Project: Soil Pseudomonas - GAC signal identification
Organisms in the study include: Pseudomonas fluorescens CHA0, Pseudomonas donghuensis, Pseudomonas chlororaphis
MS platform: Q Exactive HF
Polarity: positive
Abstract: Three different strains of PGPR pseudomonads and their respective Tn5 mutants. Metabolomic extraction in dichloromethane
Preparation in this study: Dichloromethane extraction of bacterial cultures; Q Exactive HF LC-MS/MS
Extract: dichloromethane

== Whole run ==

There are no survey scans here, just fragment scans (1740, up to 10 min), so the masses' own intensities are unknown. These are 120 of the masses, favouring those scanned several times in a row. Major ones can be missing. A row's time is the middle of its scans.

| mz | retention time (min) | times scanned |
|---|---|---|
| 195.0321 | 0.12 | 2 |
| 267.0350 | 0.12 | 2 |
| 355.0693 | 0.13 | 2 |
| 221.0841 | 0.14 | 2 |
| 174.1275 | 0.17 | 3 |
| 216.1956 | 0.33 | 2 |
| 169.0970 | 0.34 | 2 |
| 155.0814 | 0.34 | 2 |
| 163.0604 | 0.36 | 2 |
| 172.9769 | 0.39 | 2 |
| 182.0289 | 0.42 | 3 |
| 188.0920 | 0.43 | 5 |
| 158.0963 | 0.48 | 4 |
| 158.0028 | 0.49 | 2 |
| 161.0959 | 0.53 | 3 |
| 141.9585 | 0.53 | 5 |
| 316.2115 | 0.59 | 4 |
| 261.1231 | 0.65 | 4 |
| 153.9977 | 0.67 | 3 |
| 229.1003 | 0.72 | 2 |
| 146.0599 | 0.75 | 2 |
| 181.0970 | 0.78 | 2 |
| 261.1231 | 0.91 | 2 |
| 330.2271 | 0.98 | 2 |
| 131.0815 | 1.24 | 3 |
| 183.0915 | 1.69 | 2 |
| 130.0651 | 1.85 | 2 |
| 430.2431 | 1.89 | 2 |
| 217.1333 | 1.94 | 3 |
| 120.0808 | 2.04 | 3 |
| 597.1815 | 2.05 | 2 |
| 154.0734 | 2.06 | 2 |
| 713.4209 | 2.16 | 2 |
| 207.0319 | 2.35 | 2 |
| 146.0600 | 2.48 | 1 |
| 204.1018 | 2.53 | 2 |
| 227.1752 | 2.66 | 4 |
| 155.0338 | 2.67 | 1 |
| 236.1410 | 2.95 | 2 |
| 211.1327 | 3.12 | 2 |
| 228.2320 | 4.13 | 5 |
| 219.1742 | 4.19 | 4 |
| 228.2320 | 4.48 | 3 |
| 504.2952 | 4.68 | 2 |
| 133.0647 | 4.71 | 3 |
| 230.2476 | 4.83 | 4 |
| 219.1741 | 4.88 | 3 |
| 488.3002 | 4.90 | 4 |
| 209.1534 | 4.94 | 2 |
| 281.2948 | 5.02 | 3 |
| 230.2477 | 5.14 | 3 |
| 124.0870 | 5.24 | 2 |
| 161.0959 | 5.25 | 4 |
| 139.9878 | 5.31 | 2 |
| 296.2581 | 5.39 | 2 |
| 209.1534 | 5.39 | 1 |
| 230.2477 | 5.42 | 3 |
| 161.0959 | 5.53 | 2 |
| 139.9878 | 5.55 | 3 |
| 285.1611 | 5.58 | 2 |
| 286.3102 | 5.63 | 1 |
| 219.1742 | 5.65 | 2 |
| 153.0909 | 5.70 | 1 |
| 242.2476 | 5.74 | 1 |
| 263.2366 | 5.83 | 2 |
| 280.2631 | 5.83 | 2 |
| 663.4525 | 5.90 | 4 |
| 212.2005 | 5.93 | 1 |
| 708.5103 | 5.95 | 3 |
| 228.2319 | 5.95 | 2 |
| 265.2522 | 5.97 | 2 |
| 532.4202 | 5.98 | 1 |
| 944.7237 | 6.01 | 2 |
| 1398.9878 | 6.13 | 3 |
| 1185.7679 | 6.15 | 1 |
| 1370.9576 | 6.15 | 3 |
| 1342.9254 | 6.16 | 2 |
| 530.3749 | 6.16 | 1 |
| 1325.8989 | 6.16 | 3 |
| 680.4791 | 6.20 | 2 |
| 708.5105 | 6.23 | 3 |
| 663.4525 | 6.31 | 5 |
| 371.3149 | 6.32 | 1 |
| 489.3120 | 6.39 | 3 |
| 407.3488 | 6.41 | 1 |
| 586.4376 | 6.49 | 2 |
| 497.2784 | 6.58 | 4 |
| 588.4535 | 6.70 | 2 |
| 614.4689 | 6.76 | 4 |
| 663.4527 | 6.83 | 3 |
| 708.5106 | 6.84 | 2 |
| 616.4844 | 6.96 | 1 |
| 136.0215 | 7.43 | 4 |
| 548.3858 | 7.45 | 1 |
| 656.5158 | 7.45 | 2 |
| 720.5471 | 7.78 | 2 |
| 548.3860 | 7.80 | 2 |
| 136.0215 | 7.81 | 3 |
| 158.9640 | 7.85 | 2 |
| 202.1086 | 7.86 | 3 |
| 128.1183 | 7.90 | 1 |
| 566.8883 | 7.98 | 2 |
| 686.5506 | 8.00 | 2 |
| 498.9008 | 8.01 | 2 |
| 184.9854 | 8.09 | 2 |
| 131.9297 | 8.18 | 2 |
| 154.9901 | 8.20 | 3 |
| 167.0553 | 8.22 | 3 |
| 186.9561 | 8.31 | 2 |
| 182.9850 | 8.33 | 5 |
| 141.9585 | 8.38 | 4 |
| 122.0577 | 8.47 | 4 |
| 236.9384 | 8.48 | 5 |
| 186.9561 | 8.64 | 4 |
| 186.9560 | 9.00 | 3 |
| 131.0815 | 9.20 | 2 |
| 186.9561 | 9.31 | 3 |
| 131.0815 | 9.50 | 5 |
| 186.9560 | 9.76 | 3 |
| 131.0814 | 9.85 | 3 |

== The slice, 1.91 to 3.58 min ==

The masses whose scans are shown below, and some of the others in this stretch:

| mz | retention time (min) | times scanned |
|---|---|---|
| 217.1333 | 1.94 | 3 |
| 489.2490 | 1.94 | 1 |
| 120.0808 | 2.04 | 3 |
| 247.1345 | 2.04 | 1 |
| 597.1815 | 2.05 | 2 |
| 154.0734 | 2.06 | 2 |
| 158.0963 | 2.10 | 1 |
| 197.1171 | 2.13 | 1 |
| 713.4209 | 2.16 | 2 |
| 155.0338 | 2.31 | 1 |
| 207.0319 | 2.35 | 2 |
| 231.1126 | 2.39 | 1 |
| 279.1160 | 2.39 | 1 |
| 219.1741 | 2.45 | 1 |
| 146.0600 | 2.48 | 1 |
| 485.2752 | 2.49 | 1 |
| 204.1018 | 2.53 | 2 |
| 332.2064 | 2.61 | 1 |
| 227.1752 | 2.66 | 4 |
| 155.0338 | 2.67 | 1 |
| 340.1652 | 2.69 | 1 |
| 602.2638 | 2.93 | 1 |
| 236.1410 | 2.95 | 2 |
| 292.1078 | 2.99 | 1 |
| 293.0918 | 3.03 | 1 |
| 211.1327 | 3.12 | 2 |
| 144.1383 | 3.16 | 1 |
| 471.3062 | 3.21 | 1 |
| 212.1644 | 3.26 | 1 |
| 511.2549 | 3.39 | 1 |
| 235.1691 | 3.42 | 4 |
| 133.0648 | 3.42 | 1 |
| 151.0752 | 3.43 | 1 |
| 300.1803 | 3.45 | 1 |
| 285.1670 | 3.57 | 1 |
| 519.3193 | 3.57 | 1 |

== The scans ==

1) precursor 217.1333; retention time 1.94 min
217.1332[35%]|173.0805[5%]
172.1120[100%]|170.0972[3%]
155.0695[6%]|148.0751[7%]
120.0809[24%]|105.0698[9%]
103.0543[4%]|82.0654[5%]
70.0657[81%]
The ion is C13H17N2O+. May be an in-source fragment.
Peaks:
  70.0657: C4H8N+
  82.0654: C5H8N+
  103.0543: C8H7+
  105.0698: C8H9+
  120.0809: C8H10N+ (loss of C5H7NO)
  148.0751: C9H10NO+ (loss of C4H7N)
  172.1120: C12H14N+ (loss of CH3NO)
  217.1332: C13H17N2O+ (precursor)

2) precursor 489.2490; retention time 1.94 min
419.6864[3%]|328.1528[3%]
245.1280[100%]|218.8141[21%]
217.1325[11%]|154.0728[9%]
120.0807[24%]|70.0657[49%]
The ion is C28H33N4O4+.
Peaks:
  70.0657: C4H8N+
  120.0807: C8H10N+
  245.1280: C14H17N2O2+

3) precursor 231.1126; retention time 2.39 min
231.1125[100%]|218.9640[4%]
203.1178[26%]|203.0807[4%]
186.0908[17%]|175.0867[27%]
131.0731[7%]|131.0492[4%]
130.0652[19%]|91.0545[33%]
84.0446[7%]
The ion is C13H15N2O2+.
Peaks:
  84.0446: C4H6NO+
  91.0545: C7H7+
  130.0652: C9H8N+
  131.0492: C9H7O+
  131.0731: C9H9N+•
  175.0867: C10H11N2O+ (loss of C3H4O)
  186.0908: C12H12NO+ (loss of CH3NO)
  203.0807: C11H11N2O2+ (loss of C2H4)
  203.1178: C12H15N2O+ (loss of CO)
  231.1125: C13H15N2O2+ (precursor)

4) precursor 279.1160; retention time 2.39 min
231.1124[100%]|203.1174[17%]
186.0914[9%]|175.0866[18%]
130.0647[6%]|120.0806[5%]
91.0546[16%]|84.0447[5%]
Likely formula C14H18N2O2S ([M+H]+, ion C14H19N2O2S+).
Peaks:
  84.0447: C4H6NO+
  91.0546: C7H7+
  120.0806: C8H10N+
  130.0647: C9H8N+
  175.0866: C10H11N2O+
  186.0914: C12H12NO+ (loss of C2H7NOS)
  203.1174: C12H15N2O+ (loss of C2H4OS)
  231.1124: C13H15N2O2+ (loss of CH4S)
Ranked candidates for C14H18N2O2S [M+H]+:
  3-benzyl-6-(2-methylsulfanylethyl)piperazine-2,5-dione, CSCCC1NC(=O)C(Cc2ccccc2)NC1=O (in silico), p=0.21
  something else, p=0.79

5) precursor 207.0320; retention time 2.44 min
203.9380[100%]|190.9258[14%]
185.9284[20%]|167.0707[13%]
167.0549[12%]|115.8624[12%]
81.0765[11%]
Likely inorganic or metal-containing ion.

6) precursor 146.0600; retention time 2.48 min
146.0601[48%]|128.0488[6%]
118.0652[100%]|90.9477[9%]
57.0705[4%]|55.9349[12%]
The ion is C9H8NO+.
Peaks:
  118.0652: C8H8N+ (loss of CO)
  128.0488: C9H6N+ (loss of H2O)
  146.0601: C9H8NO+ (precursor)

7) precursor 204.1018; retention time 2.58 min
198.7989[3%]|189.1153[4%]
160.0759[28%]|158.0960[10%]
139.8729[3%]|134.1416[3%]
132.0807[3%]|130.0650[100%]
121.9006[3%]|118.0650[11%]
Likely formula C12H13NO2 ([M+H]+, ion C12H14NO2+).
Peaks:
  118.0650: C8H8N+ (loss of C4H6O2)
  130.0650: C9H8N+ (loss of C3H6O2)
  158.0960: C11H12N+ (loss of CH2O2)
  160.0759: C10H10NO+ (loss of C2H4O)
Ranked candidates for C12H13NO2 [M+H]+:
  Ethyl 3-indoleacetate, CCOC(=O)Cc1c[nH]c2ccccc12, p=0.29
  something else, p=0.71

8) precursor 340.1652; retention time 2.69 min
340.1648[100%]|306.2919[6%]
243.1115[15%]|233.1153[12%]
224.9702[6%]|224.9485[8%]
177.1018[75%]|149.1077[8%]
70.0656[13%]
Ion formula probably C19H22N3O3+.
Peaks:
  70.0656: C4H8N+
  149.1077: C9H13N2+
  177.1018: C10H13N2O+
  233.1153: C12H15N3O2+•
  340.1648: C19H22N3O3+ (precursor)

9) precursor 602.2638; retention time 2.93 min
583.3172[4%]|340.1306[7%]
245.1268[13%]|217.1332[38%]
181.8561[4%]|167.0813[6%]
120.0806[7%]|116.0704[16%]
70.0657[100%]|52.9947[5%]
Likely formula C29H39N5O7S ([M+H]+, ion C29H40N5O7S+).
Peaks:
  70.0657: C4H8N+
  116.0704: C5H10NO2+
  120.0806: C8H10N+
  167.0813: C8H11N2O2+
  217.1332: C13H17N2O+
Ranked candidates for C29H39N5O7S [M+H]+:
  CSCCC(NC(=O)C1CCC(=O)N1)C(=O)N1CCCC1C(=O)NC(Cc1ccccc1)C(=O)N1CCCC1C(=O)O (in silico), p=0.21
  something else, p=0.79

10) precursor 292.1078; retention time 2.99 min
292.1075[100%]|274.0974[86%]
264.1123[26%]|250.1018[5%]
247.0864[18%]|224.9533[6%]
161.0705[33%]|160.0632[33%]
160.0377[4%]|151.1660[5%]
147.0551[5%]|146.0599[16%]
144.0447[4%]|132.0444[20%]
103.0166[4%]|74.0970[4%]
Likely formula C17H13N3O2 ([M+H]+, ion C17H14N3O2+).
Peaks:
  132.0444: C8H6NO+
  144.0447: C9H6NO+
  146.0599: C9H8NO+
  147.0551: C8H7N2O+
  160.0632: C9H8N2O+•
  161.0705: C9H9N2O+
  247.0864: C16H11N2O+ (loss of CH3NO)
  274.0974: C17H12N3O+ (loss of H2O)
  292.1075: C17H14N3O2+ (precursor)
Ranked candidates for C17H13N3O2 [M+H]+:
  O=C1Nc2ccccc2C1Cc1nc2ccccc2c(=O)[nH]1 (in silico), p=0.16
  O=c1c2ccccc2nc2n1C1Nc3ccccc3C1(O)C2, p=0.05
  something else, p=0.79

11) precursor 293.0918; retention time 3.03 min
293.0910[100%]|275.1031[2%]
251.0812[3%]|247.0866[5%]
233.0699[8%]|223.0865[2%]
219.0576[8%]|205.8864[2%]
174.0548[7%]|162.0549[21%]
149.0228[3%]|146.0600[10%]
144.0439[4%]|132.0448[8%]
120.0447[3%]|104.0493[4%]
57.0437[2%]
Likely formula C17H12N2O3 ([M+H]+, ion C17H13N2O3+).
Peaks:
  104.0493: C7H6N+
  120.0447: C7H6NO+
  132.0448: C8H6NO+
  144.0439: C9H6NO+
  146.0600: C9H8NO+
  149.0228: C8H5O3+
  162.0549: C9H8NO2+
  174.0548: C10H8NO2+
  223.0865: C14H11N2O+ (loss of C3H2O2)
  247.0866: C16H11N2O+ (loss of CH2O2)
  251.0812: C15H11N2O2+ (loss of C2H2O)
  293.0910: C17H13N2O3+ (precursor)
Ranked candidates for C17H12N2O3 [M+H]+:
  O=C1C2ON=C(c3ccccc3)C2C(=O)N1c1ccccc1, p=0.08
  3-(1,2-benzoxazol-3-yl)-1-phenylpyrrolidine-2,5-dione, O=C1CC(c2noc3ccccc23)C(=O)N1c1ccccc1, p=0.07
  O=C1CC2(O)c3ccccc3N3C(=O)c4ccccc4N1C32, p=0.04
  O=C1C2C3ON(c4ccccc43)C2C(=O)N1c1ccccc1, p=0.03
  something else, p=0.78

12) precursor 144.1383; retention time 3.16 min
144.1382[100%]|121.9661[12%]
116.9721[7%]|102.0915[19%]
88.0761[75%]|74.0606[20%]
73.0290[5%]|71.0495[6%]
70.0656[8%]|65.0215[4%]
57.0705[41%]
Likely formula C8H17NO ([M+H]+, ion C8H18NO+).
Peaks:
  57.0705: C4H9+ (loss of C4H9NO)
  70.0656: C4H8N+ (loss of C4H10O)
  71.0495: C4H7O+ (loss of C4H11N)
  74.0606: C3H8NO+ (loss of C5H10)
  88.0761: C4H10NO+ (loss of C4H8)
  102.0915: C5H12NO+ (loss of C3H6)
  144.1382: C8H18NO+ (precursor)

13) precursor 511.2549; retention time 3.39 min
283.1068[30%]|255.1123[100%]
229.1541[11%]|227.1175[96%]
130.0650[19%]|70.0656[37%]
Likely formula C27H34N4O6 ([M+H]+, ion C27H35N4O6+).
Peaks:
  70.0656: C4H8N+
  130.0650: C9H8N+
  227.1175: C14H15N2O+
  229.1541: C11H21N2O3+
  255.1123: C15H15N2O2+

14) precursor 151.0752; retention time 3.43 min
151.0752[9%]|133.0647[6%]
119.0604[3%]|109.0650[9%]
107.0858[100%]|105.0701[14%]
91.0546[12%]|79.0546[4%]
Likely formula C9H10O2 ([M+H]+, ion C9H11O2+).
Peaks:
  91.0546: C7H7+ (loss of C2H4O2)
  105.0701: C8H9+ (loss of CH2O2)
  107.0858: C8H11+ (loss of CO2)
  109.0650: C7H9O+ (loss of C2H2O)
  133.0647: C9H9O+ (loss of H2O)
  151.0752: C9H11O2+ (precursor)
Ranked candidates for C9H10O2 [M+H]+:
  3,4-Dimethylbenzoic acid, Cc1ccc(C(=O)O)cc1C, p=0.23
  Hydrocinnamic acid, O=C(O)CCc1ccccc1, p=0.09
  3,5-dimethylbenzoic acid, Cc1cc(C)cc(C(=O)O)c1, p=0.08
  2,3-dimethylbenzoic acid, Cc1cccc(C(=O)O)c1C, p=0.07
  2,4-dimethylbenzoic acid, Cc1ccc(C(=O)O)c(C)c1, p=0.05
  something else, p=0.48

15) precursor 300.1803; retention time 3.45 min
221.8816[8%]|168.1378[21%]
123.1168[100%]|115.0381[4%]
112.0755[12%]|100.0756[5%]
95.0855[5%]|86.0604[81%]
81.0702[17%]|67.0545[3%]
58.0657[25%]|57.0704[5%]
The ion is C15H26NO5+.
Peaks:
  57.0704: C4H9+
  58.0657: C3H8N+
  81.0702: C6H9+
  86.0604: C4H8NO+
  95.0855: C7H11+
  100.0756: C5H10NO+
  112.0755: C6H10NO+
  123.1168: C9H15+
  168.1378: C10H18NO+

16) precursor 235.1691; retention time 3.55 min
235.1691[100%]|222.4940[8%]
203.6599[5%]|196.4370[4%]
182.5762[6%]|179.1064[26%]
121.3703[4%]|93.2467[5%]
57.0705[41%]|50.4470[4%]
Likely 3,5-Ditert-butyl-4-hydroxybenzaldehyde, CC(C)(C)c1cc(C=O)cc(C(C)(C)C)c1O (C15H22O2, [M+H]+).
Peaks:
  57.0705: C4H9+ (piece *C(C)(C)C)
  179.1064: C11H15O2+ (piece *c1cc(C=O)cc(C(C)(C)C)c1O)
  235.1691: C15H23O2+ (precursor)
Ranked candidates for C15H22O2 [M+H]+:
  3,5-Ditert-butyl-4-hydroxybenzaldehyde, CC(C)(C)c1cc(C=O)cc(C(C)(C)C)c1O, p=0.75
  3,5-Di-tert-butylsalicylaldehyde, CC(C)(C)c1cc(C=O)c(O)c(C(C)(C)C)c1, p=0.06
  something else, p=0.19

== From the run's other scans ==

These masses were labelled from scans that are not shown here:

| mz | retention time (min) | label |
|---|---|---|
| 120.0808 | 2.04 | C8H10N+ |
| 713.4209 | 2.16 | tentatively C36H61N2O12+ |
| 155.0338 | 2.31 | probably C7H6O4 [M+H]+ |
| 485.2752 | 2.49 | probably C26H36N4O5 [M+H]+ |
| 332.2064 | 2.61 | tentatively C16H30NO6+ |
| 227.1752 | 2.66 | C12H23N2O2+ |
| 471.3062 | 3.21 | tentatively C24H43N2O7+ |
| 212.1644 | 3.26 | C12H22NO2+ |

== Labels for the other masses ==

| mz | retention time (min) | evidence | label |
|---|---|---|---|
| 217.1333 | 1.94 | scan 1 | C13H17N2O+ |
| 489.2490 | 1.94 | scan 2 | C28H33N4O4+ |
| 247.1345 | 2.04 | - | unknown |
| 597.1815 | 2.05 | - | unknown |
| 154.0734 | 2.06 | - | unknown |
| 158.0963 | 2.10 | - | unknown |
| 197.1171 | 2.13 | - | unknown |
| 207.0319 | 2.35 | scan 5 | probably an inorganic or metal-containing ion |
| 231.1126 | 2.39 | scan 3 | C13H15N2O2+ |
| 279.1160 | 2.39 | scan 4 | probably C14H18N2O2S [M+H]+ |
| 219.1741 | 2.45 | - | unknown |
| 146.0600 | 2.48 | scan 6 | C9H8NO+ |
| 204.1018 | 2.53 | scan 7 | probably C12H13NO2 [M+H]+ |
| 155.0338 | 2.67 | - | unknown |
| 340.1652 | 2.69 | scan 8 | tentatively C19H22N3O3+ |
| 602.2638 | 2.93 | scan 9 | probably C29H39N5O7S [M+H]+ |
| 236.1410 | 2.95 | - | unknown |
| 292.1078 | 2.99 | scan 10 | probably C17H13N3O2 [M+H]+ |
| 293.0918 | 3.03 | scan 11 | probably C17H12N2O3 [M+H]+ |
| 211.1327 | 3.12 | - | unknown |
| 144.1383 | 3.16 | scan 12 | probably C8H17NO [M+H]+ |
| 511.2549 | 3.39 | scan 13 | probably C27H34N4O6 [M+H]+ |
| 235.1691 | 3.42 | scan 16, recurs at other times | likely 3,5-Ditert-butyl-4-hydroxybenzaldehyde, C15H22O2 [M+H]+, usually a lab contaminant (perhaps background, or a peak's tail) |
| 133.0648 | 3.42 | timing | probably [M+H-H2O]+ of the molecule that gives 151.0752 (C9H10O2) |
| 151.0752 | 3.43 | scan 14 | probably C9H10O2 [M+H]+ |
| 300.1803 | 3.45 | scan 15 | C15H26NO5+ |
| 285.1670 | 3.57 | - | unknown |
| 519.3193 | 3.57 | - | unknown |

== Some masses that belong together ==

- At 3.43 min, 2 masses probably come from one molecule, C9H10O2: 151.0752 [M+H]+ and 133.0648 [M+H-H2O]+.